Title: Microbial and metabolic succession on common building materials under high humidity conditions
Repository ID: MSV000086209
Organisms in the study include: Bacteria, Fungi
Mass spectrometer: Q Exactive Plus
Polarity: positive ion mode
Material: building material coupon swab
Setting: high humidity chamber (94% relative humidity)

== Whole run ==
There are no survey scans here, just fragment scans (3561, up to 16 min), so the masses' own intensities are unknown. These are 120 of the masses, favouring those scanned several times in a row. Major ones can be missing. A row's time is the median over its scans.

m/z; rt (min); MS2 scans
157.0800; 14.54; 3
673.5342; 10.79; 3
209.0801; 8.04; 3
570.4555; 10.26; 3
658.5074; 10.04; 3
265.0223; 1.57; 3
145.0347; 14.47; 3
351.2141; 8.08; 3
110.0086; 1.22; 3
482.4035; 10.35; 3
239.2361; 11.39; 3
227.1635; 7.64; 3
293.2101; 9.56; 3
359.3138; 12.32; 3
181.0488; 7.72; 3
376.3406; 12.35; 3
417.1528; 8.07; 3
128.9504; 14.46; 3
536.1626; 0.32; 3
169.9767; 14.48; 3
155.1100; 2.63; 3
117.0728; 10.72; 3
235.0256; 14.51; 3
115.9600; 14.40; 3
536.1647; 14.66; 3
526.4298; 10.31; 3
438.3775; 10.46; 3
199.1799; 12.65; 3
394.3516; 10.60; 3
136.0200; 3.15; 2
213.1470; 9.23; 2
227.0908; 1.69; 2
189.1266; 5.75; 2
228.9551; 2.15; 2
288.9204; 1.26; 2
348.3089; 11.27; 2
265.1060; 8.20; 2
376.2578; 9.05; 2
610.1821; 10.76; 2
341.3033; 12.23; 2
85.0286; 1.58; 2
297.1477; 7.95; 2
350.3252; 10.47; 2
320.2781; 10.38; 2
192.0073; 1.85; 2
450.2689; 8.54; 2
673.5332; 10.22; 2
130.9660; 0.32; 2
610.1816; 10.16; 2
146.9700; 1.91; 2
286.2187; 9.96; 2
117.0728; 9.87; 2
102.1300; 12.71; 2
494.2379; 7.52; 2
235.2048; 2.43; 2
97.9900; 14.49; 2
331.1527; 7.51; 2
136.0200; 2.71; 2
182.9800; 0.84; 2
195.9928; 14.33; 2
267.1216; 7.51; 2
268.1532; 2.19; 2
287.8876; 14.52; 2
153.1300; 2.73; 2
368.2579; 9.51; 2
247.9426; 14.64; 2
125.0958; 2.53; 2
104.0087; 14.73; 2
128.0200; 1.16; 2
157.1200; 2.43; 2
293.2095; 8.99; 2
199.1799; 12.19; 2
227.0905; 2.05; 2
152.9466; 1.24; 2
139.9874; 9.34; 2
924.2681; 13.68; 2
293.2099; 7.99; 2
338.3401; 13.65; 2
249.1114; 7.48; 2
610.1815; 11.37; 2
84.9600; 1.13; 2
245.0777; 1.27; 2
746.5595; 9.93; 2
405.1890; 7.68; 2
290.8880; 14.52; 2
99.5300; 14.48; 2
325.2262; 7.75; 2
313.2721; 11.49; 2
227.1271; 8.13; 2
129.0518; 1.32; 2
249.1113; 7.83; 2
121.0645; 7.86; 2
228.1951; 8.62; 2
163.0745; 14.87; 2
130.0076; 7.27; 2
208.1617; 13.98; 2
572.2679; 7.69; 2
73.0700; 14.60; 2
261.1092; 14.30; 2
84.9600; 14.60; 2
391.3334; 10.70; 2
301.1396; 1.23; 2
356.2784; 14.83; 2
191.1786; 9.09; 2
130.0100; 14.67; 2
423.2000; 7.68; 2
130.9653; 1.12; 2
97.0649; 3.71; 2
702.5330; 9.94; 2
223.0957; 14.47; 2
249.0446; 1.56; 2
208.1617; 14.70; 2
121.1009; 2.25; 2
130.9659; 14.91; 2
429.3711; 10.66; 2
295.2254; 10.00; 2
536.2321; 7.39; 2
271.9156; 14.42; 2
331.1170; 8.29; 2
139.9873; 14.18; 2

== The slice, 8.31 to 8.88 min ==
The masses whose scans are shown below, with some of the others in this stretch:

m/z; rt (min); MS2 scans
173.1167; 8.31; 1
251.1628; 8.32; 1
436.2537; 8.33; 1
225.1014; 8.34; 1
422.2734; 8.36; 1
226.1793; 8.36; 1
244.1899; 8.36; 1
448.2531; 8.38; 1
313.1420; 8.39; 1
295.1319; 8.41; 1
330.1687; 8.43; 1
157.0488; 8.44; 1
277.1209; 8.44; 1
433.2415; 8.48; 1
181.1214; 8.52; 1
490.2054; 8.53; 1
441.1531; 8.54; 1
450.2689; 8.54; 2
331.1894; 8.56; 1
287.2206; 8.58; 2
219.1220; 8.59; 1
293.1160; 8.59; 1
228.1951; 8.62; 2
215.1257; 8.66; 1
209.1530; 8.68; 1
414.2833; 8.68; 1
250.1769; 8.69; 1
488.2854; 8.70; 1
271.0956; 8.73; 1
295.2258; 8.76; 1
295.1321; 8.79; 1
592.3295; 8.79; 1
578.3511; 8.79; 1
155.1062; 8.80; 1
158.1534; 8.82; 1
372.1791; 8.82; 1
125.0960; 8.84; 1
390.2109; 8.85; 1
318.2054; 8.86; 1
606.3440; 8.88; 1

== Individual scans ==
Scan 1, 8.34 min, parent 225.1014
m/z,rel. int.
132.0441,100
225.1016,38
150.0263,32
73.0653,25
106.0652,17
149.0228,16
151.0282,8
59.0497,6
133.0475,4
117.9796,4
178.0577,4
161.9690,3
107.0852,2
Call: Composition C14H13N2O+; not identified further. Estimated probability 0.99.
Fragment ions: 225.1016 = C14H13N2O+ (precursor); 132.0441 = C8H6NO+ (loss of C6H7N); 106.0652 = C7H8N+; 59.0497 = C3H7O+

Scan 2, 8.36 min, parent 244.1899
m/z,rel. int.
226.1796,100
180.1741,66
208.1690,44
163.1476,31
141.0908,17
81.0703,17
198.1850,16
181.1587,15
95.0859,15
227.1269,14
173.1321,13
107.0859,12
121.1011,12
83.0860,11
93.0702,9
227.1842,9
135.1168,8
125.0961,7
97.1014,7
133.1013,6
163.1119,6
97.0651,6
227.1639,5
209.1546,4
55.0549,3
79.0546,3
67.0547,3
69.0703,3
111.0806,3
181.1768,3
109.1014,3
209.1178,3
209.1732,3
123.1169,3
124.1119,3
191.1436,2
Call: Ion C13H26NO3+, likely [M+H]+ of C13H25NO3; structure open. Estimated probability 0.96. Likely class: Fatty Acyls.
Fragment ions: 227.1639 = C13H23O3+ (loss of NH3); 226.1796 = C13H24NO2+ (loss of H2O); 208.1690 = C13H22NO+ (loss of 2 H2O); 198.1850 = C12H24NO+ (loss of CH2O2); 181.1587 = C12H21O+ (loss of CH5NO2); 180.1741 = C12H22N+ (loss of CH2O2 + H2O); 173.1321 = C13H17+; 163.1476 = C12H19+; 163.1119 = C11H15O+; 141.0908 = C8H13O2+; 135.1168 = C10H15+; 133.1013 = C10H13+; 125.0961 = C8H13O+; 121.1011 = C9H13+; 107.0859 = C8H11+; 97.1014 = C7H13+; 97.0651 = C6H9O+; 95.0859 = C7H11+; 93.0702 = C7H9+; 83.0860 = C6H11+; 81.0703 = C6H9+
Ranked candidates for C13H25NO3 [M+H]+: 13-amino-13-oxotridecanoic acid, NC(=O)CCCCCCCCCCCC(=O)O (in silico): 0.21; none of these: 0.79

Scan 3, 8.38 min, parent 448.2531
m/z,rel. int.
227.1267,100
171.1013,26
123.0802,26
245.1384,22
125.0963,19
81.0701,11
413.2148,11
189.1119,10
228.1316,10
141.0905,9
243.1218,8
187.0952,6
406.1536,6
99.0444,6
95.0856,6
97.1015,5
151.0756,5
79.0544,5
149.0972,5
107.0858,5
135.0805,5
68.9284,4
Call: Ion C21H38NO9+, likely [M+NH4]+ of C21H34O9; structure open. Estimated probability 0.91.
Fragment ions: 413.2148 = C21H33O8+ (loss of H2O + NH3); 245.1384 = C12H21O5+; 243.1218 = C12H19O5+; 227.1267 = C12H19O4+; 189.1119 = C9H17O4+; 171.1013 = C9H15O3+; 151.0756 = C9H11O2+; 141.0905 = C8H13O2+; 135.0805 = C9H11O+; 125.0963 = C8H13O+; 123.0802 = C8H11O+; 107.0858 = C8H11+; 99.0444 = C5H7O2+; 97.1015 = C7H13+; 95.0856 = C7H11+; 81.0701 = C6H9+; 79.0544 = C6H7+

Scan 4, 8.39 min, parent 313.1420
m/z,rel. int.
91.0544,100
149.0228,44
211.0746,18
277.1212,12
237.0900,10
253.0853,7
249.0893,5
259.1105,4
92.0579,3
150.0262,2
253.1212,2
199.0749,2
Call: Composition C19H21O4+; not identified further. Estimated probability 0.99. Likely class: Benzene and substituted derivatives.
Fragment ions: 277.1212 = C19H17O2+ (loss of 2 H2O); 259.1105 = C19H15O+ (loss of 3 H2O); 253.0853 = C16H13O3+ (loss of C3H8O); 237.0900 = C16H13O2+ (loss of C3H8O2); 211.0746 = C14H11O2+; 149.0228 = C8H5O3+; 91.0544 = C7H7+

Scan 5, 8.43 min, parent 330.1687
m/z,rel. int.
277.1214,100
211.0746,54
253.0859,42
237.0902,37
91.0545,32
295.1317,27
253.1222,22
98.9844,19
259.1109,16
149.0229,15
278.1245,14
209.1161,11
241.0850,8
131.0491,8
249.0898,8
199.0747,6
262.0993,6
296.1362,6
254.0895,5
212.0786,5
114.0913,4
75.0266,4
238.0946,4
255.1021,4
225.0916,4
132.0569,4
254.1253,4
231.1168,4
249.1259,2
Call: Ion C19H24NO4+, likely [M+NH4]+ of C19H20O4; structure open. Estimated probability 1.00.
Fragment ions: 295.1317 = C19H19O3+ (loss of H2O + NH3); 277.1214 = C19H17O2+ (loss of 2 H2O + NH3); 259.1109 = C19H15O+; 255.1021 = C16H15O3+ (loss of C3H9NO); 253.1222 = C17H17O2+ (loss of C2H7NO2); 253.0859 = C16H13O3+; 249.0898 = C17H13O2+; 241.0850 = C15H13O3+ (loss of C4H11NO); 237.0902 = C16H13O2+; 211.0746 = C14H11O2+; 209.1161 = C12H17O3+; 199.0747 = C13H11O2+; 149.0229 = C8H5O3+; 131.0491 = C9H7O+; 91.0545 = C7H7+

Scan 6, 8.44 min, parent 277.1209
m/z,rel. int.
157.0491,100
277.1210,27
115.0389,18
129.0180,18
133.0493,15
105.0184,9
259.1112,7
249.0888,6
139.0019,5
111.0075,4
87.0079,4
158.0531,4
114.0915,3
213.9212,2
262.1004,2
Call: The ion is best explained as C11H21N2O4S+.
Fragment ions: 277.1210 = C11H21N2O4S+ (precursor); 259.1112 = C11H19N2O3S+ (loss of H2O); 249.0888 = C9H17N2O4S+ (loss of C2H4); 157.0491 = C7H9O4+; 133.0493 = C5H9O4+; 129.0180 = C5H5O4+; 115.0389 = C5H7O3+; 111.0075 = C5H3O3+; 105.0184 = C3H5O4+; 87.0079 = C3H3O3+

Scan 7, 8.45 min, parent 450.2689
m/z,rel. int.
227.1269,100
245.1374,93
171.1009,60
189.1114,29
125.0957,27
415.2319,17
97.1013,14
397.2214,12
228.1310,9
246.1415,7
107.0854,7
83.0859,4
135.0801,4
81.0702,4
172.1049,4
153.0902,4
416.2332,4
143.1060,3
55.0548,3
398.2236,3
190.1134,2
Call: Best ion formula, uncertain: C21H40NO9+.
Fragment ions: 415.2319 = C21H35O8+ (loss of H2O + NH3); 397.2214 = C21H33O7+ (loss of 2 H2O + NH3); 245.1374 = C12H21O5+; 227.1269 = C12H19O4+; 189.1114 = C9H17O4+; 171.1009 = C9H15O3+; 135.0801 = C9H11O+; 125.0957 = C8H13O+; 107.0854 = C8H11+; 97.1013 = C7H13+; 83.0859 = C6H11+

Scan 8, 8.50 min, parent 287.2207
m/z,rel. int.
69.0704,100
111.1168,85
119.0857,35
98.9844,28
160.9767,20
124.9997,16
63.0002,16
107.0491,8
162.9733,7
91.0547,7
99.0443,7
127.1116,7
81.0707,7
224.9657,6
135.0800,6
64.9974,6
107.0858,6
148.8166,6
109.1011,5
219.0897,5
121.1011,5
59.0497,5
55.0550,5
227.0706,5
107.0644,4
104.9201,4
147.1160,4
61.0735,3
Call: 2,2,4-Trimethyl-1,3-pentadienol diisobutyrate, CC(C)C(=O)OCC(C)(C)C(OC(=O)C(C)C)C(C)C; C16H30O4, [M+H]+. No standard was run. Estimated probability 0.91.
Fragment ions: 135.0800 = C9H11O+; 127.1116 = C8H15O+; 121.1011 = C9H13+; 119.0857 = C9H11+; 111.1168 = C8H15+; 109.1011 = C8H13+; 107.0858 = C8H11+; 107.0491 = C7H7O+; 99.0443 = C5H7O2+; 91.0547 = C7H7+; 81.0707 = C6H9+; 69.0704 = C5H9+; 59.0497 = C3H7O+; 55.0550 = C4H7+
Ranked candidates for C16H30O4 [M+H]+: 2,2,4-Trimethyl-1,3-pentadienol diisobutyrate, CC(C)C(=O)OCC(C)(C)C(OC(=O)C(C)C)C(C)C: 0.91; none of these: 0.09

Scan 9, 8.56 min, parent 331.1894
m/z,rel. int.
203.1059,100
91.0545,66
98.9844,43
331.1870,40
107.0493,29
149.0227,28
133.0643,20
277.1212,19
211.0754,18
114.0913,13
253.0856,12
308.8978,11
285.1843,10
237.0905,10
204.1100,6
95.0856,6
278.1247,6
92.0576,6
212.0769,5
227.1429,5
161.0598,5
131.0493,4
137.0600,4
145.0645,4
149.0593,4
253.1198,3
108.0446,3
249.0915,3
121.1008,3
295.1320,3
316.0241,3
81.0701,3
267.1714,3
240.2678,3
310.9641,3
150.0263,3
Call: Ion C20H27O4+, likely [M+H]+ of C20H26O4; structure open. Estimated probability 0.93. Likely class: Prenol lipids.
Fragment ions: 331.1870 = C20H27O4+ (precursor); 285.1843 = C19H25O2+ (loss of CH2O2); 227.1429 = C16H19O+; 203.1059 = C13H15O2+; 161.0598 = C10H9O2+; 149.0227 = C8H5O3+; 137.0600 = C8H9O2+; 133.0643 = C9H9O+; 131.0493 = C9H7O+; 107.0493 = C7H7O+; 95.0856 = C7H11+; 91.0545 = C7H7+
Ranked candidates for C20H26O4 [M+H]+: 15-Hydroxy-7-oxodehydroabietic acid, CC(C)(O)c1ccc2c(c1)C(=O)CC1C(C)(C(=O)O)CCCC21C: 0.17; none of these: 0.83

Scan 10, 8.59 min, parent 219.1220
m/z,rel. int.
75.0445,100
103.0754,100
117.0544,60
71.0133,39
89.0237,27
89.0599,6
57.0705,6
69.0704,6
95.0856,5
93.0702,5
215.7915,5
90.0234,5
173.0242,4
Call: Ion C10H19O5+, likely [M+H]+ of C10H18O5; structure open. Estimated probability 0.93.
Fragment ions: 117.0544 = C5H9O3+; 103.0754 = C5H11O2+; 95.0856 = C7H11+; 93.0702 = C7H9+; 89.0599 = C4H9O2+; 89.0237 = C3H5O3+; 75.0445 = C3H7O2+; 71.0133 = C3H3O2+; 69.0704 = C5H9+; 57.0705 = C4H9+
Ranked candidates for C10H18O5 [M+H]+: diethyl 2-ethoxy-2-methylpropanedioate, CCOC(=O)C(C)(OCC)C(=O)OCC: 0.07; ethyl 4,4-diethoxy-2-oxobutanoate, CCOC(=O)C(=O)CC(OCC)OCC: 0.07; ethyl 4,4-diethoxy-3-oxobutanoate, CCOC(=O)CC(=O)C(OCC)OCC: 0.04; none of these: 0.82

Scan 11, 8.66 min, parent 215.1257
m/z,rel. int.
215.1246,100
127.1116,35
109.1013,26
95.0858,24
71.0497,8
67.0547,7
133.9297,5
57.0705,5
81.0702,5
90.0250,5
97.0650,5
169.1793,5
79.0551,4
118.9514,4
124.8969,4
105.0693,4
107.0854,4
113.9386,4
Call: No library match. No formula scored well. Small ions: 107.0854 C8H11+, 57.0705 C4H9+.

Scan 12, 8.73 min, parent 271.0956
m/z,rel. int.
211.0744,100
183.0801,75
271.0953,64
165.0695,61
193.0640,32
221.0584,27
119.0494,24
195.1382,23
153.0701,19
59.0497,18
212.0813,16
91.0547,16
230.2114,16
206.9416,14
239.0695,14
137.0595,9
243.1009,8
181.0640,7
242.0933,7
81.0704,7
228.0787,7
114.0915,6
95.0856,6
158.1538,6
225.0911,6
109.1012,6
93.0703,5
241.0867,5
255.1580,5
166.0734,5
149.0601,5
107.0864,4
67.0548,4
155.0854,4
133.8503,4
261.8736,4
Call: Ion C16H15O4+, likely [M+H]+ of C16H14O4; structure open. Estimated probability 0.92.
Fragment ions: 271.0953 = C16H15O4+ (precursor); 243.1009 = C15H15O3+ (loss of CO); 241.0867 = C15H13O3+ (loss of CH2O); 239.0695 = C15H11O3+ (loss of CH4O); 225.0911 = C15H13O2+ (loss of CH2O2); 221.0584 = C15H9O2+; 211.0744 = C14H11O2+ (loss of C2H4O2); 193.0640 = C14H9O+ (loss of C2H6O3); 183.0801 = C13H11O+ (loss of C3H4O3); 181.0640 = C13H9O+ (loss of C3H6O3); 165.0695 = C13H9+; 155.0854 = C12H11+; 153.0701 = C12H9+; 149.0601 = C9H9O2+; 137.0595 = C8H9O2+; 119.0494 = C8H7O+; 107.0864 = C8H11+; 93.0703 = C7H9+; 91.0547 = C7H7+; 81.0704 = C6H9+; 67.0548 = C5H7+; 59.0497 = C3H7O+
Ranked candidates for C16H14O4 [M+H]+: COc1cc(C=Cc2ccc(O)c(C=O)c2)ccc1O: 0.12; COc1cc(C=Cc2ccc(O)cc2)cc(C=O)c1O (in silico): 0.05; none of these: 0.83

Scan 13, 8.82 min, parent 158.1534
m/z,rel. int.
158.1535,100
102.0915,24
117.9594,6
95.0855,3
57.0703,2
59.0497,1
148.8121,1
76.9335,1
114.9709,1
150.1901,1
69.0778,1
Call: Ion C9H20NO+, likely [M+H]+ of C9H19NO; structure open. Estimated probability 0.94.
Fragment ions: 158.1535 = C9H20NO+ (precursor); 102.0915 = C5H12NO+ (loss of C4H8); 95.0855 = C7H11+; 59.0497 = C3H7O+ (loss of C6H13N); 57.0703 = C4H9+

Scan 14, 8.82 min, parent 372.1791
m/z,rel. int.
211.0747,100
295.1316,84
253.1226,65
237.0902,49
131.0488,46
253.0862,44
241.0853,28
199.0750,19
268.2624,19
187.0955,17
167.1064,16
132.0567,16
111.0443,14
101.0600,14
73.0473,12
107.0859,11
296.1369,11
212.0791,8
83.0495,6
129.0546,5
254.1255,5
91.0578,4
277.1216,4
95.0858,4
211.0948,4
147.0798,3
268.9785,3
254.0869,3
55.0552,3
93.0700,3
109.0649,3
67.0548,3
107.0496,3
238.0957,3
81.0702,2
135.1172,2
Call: Ion C21H26NO5+, likely [M+NH4]+ of C21H22O5; structure open. Estimated probability 0.99.
Fragment ions: 295.1316 = C19H19O3+ (loss of C2H7NO2); 253.1226 = C17H17O2+; 253.0862 = C16H13O3+; 241.0853 = C15H13O3+; 237.0902 = C16H13O2+; 211.0747 = C14H11O2+; 199.0750 = C13H11O2+; 187.0955 = C9H15O4+; 167.1064 = C10H15O2+; 132.0567 = C9H8O+•; 131.0488 = C9H7O+; 129.0546 = C6H9O3+; 111.0443 = C6H7O2+; 107.0859 = C8H11+; 101.0600 = C5H9O2+; 83.0495 = C5H7O+

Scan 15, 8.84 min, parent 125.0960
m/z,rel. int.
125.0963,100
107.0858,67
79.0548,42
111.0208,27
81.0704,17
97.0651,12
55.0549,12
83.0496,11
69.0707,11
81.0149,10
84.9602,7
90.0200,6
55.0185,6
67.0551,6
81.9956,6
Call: Composition C8H13O+; not identified further. Possibly formed in the source. Estimated probability 1.00.
Fragment ions: 125.0963 = C8H13O+ (precursor); 107.0858 = C8H11+ (loss of H2O); 97.0651 = C6H9O+ (loss of C2H4); 83.0496 = C5H7O+ (loss of C3H6); 81.0704 = C6H9+ (loss of C2H4O); 79.0548 = C6H7+ (loss of C2H6O); 69.0707 = C5H9+ (loss of C3H4O); 67.0551 = C5H7+ (loss of C3H6O); 55.0549 = C4H7+ (loss of C4H6O); 55.0185 = C3H3O+ (loss of C5H10)

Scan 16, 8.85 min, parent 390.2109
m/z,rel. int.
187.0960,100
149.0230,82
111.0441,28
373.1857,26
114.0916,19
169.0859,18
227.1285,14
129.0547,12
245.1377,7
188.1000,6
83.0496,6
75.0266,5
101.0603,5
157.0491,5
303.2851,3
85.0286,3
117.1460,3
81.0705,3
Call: Composition C18H32NO8+; not identified further. Estimated probability 0.97.
Fragment ions: 373.1857 = C18H29O8+ (loss of NH3); 245.1377 = C12H21O5+; 227.1285 = C12H19O4+; 187.0960 = C9H15O4+; 169.0859 = C9H13O3+; 157.0491 = C7H9O4+; 149.0230 = C8H5O3+; 129.0547 = C6H9O3+; 111.0441 = C6H7O2+; 101.0603 = C5H9O2+; 83.0496 = C5H7O+

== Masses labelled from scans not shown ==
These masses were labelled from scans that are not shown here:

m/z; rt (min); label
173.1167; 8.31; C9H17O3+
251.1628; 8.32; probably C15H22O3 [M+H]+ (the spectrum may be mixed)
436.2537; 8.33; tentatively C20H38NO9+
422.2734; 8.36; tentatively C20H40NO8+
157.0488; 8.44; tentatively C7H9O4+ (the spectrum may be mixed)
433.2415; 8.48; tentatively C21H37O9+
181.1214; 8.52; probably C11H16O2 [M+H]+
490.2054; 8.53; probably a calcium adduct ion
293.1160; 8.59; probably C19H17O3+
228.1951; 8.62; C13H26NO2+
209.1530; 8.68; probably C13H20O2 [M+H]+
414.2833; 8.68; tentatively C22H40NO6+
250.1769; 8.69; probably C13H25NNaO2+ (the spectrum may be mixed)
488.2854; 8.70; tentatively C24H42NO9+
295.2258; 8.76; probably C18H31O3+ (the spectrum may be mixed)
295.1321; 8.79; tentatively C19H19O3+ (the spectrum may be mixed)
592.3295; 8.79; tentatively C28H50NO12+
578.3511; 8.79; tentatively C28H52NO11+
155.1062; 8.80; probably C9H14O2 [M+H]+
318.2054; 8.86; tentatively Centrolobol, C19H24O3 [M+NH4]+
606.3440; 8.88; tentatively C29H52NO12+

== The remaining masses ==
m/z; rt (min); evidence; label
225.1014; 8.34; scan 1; C14H13N2O+
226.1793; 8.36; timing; probably [M+H-H2O]+ of the molecule that gives 244.1899 (C13H25NO3)
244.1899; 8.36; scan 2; probably C13H25NO3 [M+H]+
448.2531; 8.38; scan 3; probably C21H34O9 [M+NH4]+
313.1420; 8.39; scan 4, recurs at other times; C19H21O4+ (perhaps background, or a peak's tail)
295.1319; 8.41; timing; probably [M+H-H2O]+ of the molecule that gives 330.1687 (C19H20O4)
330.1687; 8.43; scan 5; probably C19H20O4 [M+NH4]+
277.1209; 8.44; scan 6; C11H21N2O4S+
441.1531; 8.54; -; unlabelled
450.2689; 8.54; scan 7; tentatively C21H40NO9+
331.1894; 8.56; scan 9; probably C20H26O4 [M+H]+
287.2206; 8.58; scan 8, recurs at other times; 2,2,4-Trimethyl-1,3-pentadienol diisobutyrate, C16H30O4 [M+H]+, usually a lab contaminant (perhaps background, or a peak's tail)
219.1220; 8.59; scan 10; probably C10H18O5 [M+H]+
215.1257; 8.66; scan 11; unlabelled
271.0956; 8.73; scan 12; probably C16H14O4 [M+H]+
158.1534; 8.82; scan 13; probably C9H19NO [M+H]+
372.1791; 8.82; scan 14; probably C21H22O5 [M+NH4]+
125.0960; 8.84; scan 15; C8H13O+
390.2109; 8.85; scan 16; C18H32NO8+

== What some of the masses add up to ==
- At 8.36 min, 2 masses probably come from one molecule, C13H25NO3: 244.1899 [M+H]+ and 226.1793 [M+H-H2O]+.
- At 8.43 min, 2 masses probably come from one molecule, C19H20O4: 330.1687 [M+NH4]+ and 295.1319 [M+H-H2O]+.